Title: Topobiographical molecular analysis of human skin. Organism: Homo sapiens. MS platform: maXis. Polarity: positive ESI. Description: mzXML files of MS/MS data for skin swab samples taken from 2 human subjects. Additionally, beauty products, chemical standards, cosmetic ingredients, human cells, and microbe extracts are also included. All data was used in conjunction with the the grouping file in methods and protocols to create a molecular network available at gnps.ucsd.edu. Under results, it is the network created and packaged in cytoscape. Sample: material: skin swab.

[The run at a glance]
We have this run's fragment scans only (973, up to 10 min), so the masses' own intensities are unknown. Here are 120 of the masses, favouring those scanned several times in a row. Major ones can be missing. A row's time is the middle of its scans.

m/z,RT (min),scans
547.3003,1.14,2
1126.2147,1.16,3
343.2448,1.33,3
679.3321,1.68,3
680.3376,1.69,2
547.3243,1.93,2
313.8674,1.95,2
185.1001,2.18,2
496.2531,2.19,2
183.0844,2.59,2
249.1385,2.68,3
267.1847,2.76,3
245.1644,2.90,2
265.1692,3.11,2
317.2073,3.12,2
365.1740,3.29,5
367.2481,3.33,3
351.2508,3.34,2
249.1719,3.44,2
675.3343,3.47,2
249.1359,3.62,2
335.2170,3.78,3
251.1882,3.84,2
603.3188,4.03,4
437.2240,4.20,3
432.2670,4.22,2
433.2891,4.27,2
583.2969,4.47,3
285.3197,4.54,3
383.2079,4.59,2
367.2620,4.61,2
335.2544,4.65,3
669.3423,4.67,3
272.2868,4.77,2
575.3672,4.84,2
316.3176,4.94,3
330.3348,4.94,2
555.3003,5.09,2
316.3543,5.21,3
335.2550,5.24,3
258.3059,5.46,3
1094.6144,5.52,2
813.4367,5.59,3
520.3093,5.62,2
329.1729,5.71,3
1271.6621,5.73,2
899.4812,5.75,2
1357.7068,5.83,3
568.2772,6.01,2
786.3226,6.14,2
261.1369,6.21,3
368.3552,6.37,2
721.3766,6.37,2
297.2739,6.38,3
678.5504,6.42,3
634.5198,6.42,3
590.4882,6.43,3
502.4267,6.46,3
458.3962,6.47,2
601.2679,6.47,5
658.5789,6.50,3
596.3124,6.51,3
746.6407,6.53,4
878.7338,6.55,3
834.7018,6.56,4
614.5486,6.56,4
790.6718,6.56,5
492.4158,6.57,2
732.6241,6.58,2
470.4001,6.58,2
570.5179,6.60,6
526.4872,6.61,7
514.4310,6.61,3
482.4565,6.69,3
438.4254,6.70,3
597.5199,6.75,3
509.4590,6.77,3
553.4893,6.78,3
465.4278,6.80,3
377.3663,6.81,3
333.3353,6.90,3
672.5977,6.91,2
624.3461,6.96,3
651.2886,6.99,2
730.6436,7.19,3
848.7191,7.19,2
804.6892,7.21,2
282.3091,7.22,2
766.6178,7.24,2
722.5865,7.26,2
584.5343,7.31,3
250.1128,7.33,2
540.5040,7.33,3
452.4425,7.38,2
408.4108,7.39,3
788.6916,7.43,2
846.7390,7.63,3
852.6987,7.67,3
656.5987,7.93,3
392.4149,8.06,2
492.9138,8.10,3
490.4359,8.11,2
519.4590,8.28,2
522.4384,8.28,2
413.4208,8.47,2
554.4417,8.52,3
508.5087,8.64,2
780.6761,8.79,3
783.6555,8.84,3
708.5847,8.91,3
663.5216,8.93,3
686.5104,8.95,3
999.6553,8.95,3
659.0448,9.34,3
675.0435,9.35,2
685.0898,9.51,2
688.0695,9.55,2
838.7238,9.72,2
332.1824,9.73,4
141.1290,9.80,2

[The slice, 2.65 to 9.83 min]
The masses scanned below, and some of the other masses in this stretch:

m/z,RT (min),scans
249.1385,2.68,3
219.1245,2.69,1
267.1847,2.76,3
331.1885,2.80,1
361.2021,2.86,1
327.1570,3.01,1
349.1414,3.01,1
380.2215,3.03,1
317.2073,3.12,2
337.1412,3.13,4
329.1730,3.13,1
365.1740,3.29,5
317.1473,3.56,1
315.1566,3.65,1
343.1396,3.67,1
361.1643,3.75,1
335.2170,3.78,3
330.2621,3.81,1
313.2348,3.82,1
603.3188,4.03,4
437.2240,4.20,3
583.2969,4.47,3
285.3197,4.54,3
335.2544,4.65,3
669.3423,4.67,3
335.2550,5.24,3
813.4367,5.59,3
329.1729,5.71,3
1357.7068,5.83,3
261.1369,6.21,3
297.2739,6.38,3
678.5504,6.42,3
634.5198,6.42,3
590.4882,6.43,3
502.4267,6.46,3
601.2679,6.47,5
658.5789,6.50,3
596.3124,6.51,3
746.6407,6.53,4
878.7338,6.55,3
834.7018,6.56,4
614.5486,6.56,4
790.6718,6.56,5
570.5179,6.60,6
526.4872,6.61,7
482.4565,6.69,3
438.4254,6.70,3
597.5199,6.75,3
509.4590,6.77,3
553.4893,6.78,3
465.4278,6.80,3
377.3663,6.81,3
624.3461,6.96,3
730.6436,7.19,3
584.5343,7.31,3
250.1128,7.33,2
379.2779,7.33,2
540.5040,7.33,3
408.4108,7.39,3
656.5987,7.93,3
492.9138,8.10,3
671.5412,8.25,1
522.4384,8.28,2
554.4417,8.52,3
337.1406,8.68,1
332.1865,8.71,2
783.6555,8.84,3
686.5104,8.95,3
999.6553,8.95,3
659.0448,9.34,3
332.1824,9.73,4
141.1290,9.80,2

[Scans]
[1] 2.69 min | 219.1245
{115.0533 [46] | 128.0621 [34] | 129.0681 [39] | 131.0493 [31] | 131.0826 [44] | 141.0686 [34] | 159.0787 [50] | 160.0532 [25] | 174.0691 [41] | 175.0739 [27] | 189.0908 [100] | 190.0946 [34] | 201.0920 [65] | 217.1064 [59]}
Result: Ion formula probably C10H19O5+. A better scan would help confirm this.

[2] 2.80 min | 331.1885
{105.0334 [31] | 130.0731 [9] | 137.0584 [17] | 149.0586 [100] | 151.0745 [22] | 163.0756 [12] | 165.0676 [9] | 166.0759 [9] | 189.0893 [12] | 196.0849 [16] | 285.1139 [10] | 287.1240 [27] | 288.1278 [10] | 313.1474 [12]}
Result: Ion formula probably C20H27O4+. A better scan would help confirm this.
Peaks: m/z 287.1240 C17H19O4+ (C3H8 lost) | m/z 189.0893 C12H13O2+ (C8H14O2 lost) | m/z 165.0676 C13H9+ | m/z 163.0756 C10H11O2+ (C10H16O2 lost) | m/z 151.0745 C9H11O2+ (C11H16O2 lost) | m/z 149.0586 C9H9O2+ (C11H18O2 lost) | m/z 137.0584 C8H9O2+ (C12H18O2 lost) | m/z 105.0334 C7H5O+

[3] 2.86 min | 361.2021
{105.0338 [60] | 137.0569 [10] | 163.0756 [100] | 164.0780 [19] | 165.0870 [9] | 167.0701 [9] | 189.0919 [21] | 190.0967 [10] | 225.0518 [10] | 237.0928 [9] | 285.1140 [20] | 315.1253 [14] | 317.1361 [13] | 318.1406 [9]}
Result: Ion formula probably C21H29O5+. A better scan would help confirm this.
Peaks: m/z 317.1361 C18H21O5+ (C3H8 lost) | m/z 189.0919 C12H13O2+ (C9H16O3 lost) | m/z 167.0701 C9H11O3+ (C12H18O2 lost) | m/z 163.0756 C10H11O2+ (C11H18O3 lost) | m/z 105.0338 C7H5O+

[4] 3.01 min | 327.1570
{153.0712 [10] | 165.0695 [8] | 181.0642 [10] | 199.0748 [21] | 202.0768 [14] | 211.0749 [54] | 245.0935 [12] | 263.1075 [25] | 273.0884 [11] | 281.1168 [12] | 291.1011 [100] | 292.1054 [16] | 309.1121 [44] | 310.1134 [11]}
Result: Ion formula probably C20H23O4+. A better scan would help confirm this. Some main peaks are unassigned, so the spectrum may be mixed.

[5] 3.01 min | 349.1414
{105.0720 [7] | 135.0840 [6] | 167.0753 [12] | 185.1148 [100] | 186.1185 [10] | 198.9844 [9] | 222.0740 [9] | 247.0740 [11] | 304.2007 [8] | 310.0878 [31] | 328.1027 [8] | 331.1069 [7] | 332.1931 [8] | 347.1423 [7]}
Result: Ion formula probably C20H22NaO4+. Another ion of the same compound would help confirm this.

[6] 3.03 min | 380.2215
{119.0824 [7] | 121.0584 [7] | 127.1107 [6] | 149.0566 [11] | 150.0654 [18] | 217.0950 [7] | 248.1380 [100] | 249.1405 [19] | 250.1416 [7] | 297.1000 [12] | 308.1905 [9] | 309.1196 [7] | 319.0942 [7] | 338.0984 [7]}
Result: Ion formula probably C19H30N3O5+. A better scan would help confirm this.
Peaks: m/z 248.1380 C13H18N3O2+ (C6H12O3 lost) | m/z 217.0950 C12H13N2O2+ (C7H17NO3 lost) | m/z 150.0654 C7H8N3O+ | m/z 149.0566 C4H9N2O4+ | m/z 127.1107 C8H15O+ | m/z 121.0584 C3H9N2O3+ | m/z 119.0824 C4H11N2O2+

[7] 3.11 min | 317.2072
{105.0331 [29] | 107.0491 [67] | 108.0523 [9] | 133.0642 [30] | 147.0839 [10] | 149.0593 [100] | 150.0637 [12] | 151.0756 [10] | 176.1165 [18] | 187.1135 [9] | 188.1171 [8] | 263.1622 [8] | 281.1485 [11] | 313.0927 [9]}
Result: Ion formula probably C20H29O3+. A better scan would help confirm this.
Peaks: m/z 263.1622 C16H23O3+ (C4H6 lost) | m/z 151.0756 C9H11O2+ (C11H18O lost) | m/z 149.0593 C9H9O2+ (C11H20O lost) | m/z 133.0642 C9H9O+ (C11H20O2 lost) | m/z 107.0491 C7H7O+ | m/z 105.0331 C7H5O+
Candidates for C20H28O3 [M+H]+, with the chance of each: CC(C)c1cc(C=O)c(C2(C)CCCC(C)(C)C2C=O)cc1O 20% | something else 80%

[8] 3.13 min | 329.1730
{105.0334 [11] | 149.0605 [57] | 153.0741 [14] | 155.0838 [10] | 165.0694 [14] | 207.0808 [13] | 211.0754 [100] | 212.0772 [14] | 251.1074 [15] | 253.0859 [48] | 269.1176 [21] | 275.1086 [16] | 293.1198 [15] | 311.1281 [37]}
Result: Ion formula probably C20H25O4+.
Peaks: m/z 269.1176 C17H17O3+ (C3H8O lost) | m/z 251.1074 C17H15O2+ | m/z 211.0754 C14H11O2+ (C6H14O2 lost) | m/z 165.0694 C13H9+ (C7H16O4 lost) | m/z 155.0838 C12H11+ (C8H14O4 lost) | m/z 149.0605 C9H9O2+ (C11H16O2 lost) | m/z 105.0334 C7H5O+
Candidates for C20H24O4 [M+H]+, with the chance of each: 2,3-diethoxy-2,3-diphenyl-1,4-dioxane, CCOC1(c2ccccc2)OCCOC1(OCC)c1ccccc1 30% | something else 70%

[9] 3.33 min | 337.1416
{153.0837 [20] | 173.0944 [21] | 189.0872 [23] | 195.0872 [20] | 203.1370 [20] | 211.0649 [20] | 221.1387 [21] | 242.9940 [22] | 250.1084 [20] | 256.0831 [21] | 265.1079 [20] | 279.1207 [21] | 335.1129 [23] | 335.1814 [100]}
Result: Ion formula probably C19H22NaO4+. Another ion of the same compound would help confirm this.

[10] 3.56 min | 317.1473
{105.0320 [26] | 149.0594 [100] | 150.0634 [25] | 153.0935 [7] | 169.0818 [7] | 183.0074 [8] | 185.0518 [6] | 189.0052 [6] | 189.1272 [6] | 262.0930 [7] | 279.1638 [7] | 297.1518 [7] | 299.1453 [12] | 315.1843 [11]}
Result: Ion formula probably C17H21N2O4+. A better scan would help confirm this.
Peaks: m/z 189.1272 C13H17O+ (C4H4N2O3 lost) | m/z 149.0594 C9H9O2+ (C8H12N2O2 lost) | m/z 105.0320 C7H5O+

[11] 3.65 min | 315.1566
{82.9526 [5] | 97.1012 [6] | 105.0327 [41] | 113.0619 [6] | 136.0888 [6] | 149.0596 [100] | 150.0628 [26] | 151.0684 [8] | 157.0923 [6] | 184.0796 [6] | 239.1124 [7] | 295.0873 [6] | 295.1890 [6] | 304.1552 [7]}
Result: [M+H]+ of C19H22O4; probably Platyphyllonol, O=C(CCc1ccc(O)cc1)CC(O)CCc1ccc(O)cc1 or a near isomer. A better scan would help confirm this.
Peaks: m/z 149.0596 C9H9O2+ (C10H14O2 lost) | m/z 105.0327 C7H5O+ | m/z 97.1012 C7H13+
Candidates for C19H22O4 [M+H]+, with the chance of each: Platyphyllonol, O=C(CCc1ccc(O)cc1)CC(O)CCc1ccc(O)cc1 30% | something else 70%

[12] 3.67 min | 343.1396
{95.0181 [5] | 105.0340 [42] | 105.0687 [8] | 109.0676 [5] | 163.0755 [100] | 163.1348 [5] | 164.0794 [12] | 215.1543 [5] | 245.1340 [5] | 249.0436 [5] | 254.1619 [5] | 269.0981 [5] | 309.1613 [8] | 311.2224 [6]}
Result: Ion formula probably C16H23O8+.
Peaks: m/z 269.0981 C13H17O6+ (C3H6O2 lost) | m/z 245.1340 C12H21O5+ (C4H2O3 lost) | m/z 163.0755 C10H11O2+ (C6H12O6 lost) | m/z 105.0687 C8H9+ | m/z 105.0340 C7H5O+

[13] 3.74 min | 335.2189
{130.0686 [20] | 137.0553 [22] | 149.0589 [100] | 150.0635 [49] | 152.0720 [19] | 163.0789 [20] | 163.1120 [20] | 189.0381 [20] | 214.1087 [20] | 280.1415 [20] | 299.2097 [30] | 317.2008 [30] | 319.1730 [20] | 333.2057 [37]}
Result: Ion formula probably C20H31O4+. A better scan would help confirm this.

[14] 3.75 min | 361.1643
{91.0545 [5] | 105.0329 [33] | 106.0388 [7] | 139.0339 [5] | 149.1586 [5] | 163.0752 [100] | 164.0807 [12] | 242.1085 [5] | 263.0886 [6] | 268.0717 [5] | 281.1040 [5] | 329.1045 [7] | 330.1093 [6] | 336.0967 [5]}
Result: Ion formula probably C20H25O6+.
Peaks: m/z 263.0886 C14H15O5+ (C6H10O lost) | m/z 163.0752 C10H11O2+ (C10H14O4 lost) | m/z 105.0329 C7H5O+ | m/z 91.0545 C7H7+

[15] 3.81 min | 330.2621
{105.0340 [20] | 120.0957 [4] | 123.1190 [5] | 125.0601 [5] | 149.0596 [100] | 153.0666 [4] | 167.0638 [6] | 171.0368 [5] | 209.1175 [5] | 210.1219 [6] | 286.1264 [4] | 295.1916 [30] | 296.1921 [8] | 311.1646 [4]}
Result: Ion formula probably C18H36NO4+. A better scan would help confirm this.
Peaks: m/z 149.0596 C9H9O2+ | m/z 125.0601 C7H9O2+ | m/z 105.0340 C7H5O+

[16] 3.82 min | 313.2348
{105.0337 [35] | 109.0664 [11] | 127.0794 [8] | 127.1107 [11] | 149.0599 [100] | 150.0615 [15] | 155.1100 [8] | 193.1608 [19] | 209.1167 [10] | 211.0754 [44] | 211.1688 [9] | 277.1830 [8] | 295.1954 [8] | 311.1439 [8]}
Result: Ion formula probably C18H33O4+. A better scan would help confirm this.
Peaks: m/z 211.1688 C13H23O2+ (C5H10O2 lost) | m/z 149.0599 C9H9O2+ | m/z 127.1107 C8H15O+ (C10H18O3 lost) | m/z 105.0337 C7H5O+

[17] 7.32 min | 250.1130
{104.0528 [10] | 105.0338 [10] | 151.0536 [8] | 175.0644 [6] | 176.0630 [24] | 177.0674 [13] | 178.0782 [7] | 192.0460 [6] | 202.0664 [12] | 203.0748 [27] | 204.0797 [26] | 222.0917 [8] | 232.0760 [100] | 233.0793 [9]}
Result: Likely calcium adduct ion: CaC12H20NO2+.

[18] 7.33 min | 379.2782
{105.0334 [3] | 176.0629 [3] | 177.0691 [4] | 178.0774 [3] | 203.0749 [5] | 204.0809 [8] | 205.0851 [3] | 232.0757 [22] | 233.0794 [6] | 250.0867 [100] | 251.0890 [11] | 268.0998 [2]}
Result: Ion formula probably C21H40NaO4+. Another ion of the same compound would help confirm this. Some main peaks are unassigned, so the spectrum may be mixed.

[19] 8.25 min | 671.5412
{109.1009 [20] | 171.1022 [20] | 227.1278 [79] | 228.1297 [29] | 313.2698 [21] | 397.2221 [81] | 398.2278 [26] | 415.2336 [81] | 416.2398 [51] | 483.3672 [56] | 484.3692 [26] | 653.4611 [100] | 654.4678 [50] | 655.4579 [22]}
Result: Ion formula probably C39H75O8+. Another ion of the same compound would help confirm this. Some main peaks are unassigned, so the spectrum may be mixed.

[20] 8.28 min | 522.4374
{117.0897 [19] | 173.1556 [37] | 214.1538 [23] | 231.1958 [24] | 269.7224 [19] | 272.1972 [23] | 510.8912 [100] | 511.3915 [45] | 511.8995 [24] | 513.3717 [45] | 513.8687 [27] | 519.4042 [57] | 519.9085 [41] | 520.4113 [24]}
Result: Ion formula probably C28H60NO7+. A better scan would help confirm this. Some main peaks are unassigned, so the spectrum may be mixed.

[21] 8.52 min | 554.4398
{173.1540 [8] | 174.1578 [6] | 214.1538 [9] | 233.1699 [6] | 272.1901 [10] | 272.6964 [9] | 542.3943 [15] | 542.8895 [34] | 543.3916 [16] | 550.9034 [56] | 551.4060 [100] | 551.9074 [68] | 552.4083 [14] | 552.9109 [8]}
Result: Ion formula probably C32H60NO6+. Another ion of the same compound would help confirm this.

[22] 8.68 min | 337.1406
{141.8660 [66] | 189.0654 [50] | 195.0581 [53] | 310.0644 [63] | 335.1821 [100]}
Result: Ion formula probably C19H22NaO4+. Another ion of the same compound would help confirm this.

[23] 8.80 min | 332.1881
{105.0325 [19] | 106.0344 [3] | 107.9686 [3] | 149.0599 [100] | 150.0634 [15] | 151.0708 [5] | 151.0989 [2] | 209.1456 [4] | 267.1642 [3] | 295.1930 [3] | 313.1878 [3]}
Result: Ion formula probably C19H26NO4+. A better scan would help confirm this.
Peaks: m/z 149.0599 C9H9O2+ (C10H17NO2 lost) | m/z 105.0325 C7H5O+

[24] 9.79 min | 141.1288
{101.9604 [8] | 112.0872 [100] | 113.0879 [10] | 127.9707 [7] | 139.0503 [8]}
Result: Ion formula probably C9H17O+.
Candidates for C9H16O [M+H]+, with the chance of each: 3-nonen-2-one, CCCCCC=CC(C)=O 10% | something else 90%

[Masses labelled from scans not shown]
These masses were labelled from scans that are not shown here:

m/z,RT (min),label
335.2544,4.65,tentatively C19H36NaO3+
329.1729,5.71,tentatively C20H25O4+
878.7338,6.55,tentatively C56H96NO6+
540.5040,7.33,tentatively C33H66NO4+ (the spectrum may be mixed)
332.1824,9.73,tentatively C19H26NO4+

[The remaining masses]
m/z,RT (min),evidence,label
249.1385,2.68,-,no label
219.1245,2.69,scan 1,tentatively C10H19O5+
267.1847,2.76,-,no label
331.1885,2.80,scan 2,tentatively C20H27O4+
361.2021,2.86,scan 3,tentatively C21H29O5+
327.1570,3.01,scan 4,tentatively C20H23O4+ (the spectrum may be mixed)
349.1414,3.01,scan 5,tentatively C20H22NaO4+
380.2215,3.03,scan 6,tentatively C19H30N3O5+
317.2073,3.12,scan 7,tentatively C20H29O3+
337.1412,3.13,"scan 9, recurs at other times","tentatively C19H22NaO4+ (perhaps background, or a peak's tail)"
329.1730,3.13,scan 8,tentatively C20H25O4+
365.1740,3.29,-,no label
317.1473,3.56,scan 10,tentatively C17H21N2O4+
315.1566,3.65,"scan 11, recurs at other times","likely Platyphyllonol or an isomer, C19H22O4 [M+H]+ (perhaps background, or a peak's tail)"
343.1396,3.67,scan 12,tentatively C16H23O8+
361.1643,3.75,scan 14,tentatively C20H25O6+
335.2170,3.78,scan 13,tentatively C20H31O4+
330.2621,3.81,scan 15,tentatively C18H36NO4+
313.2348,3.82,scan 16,tentatively C18H33O4+
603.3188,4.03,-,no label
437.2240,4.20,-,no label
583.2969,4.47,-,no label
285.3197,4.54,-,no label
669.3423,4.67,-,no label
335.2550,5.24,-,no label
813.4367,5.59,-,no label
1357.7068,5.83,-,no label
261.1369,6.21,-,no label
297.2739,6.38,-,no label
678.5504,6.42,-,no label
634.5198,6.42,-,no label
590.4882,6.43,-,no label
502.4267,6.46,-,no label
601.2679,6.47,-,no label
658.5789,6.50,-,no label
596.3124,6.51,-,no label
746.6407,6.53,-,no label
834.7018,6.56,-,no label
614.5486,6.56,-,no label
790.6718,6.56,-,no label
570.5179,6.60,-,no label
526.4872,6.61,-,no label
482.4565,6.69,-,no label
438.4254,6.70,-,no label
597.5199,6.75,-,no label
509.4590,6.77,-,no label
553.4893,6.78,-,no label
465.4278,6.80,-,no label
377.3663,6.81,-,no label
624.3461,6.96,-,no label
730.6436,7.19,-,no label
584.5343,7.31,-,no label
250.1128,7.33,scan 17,probably a calcium adduct ion
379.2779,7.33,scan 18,tentatively C21H40NaO4+ (the spectrum may be mixed)
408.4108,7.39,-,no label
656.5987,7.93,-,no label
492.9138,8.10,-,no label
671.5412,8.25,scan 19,tentatively C39H75O8+ (the spectrum may be mixed)
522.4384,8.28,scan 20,tentatively C28H60NO7+ (the spectrum may be mixed)
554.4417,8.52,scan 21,tentatively C32H60NO6+
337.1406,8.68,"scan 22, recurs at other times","tentatively C19H22NaO4+ (perhaps background, or a peak's tail)"
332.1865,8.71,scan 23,tentatively C19H26NO4+
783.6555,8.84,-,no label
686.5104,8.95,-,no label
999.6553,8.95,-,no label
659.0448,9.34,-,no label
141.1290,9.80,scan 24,tentatively C9H17O+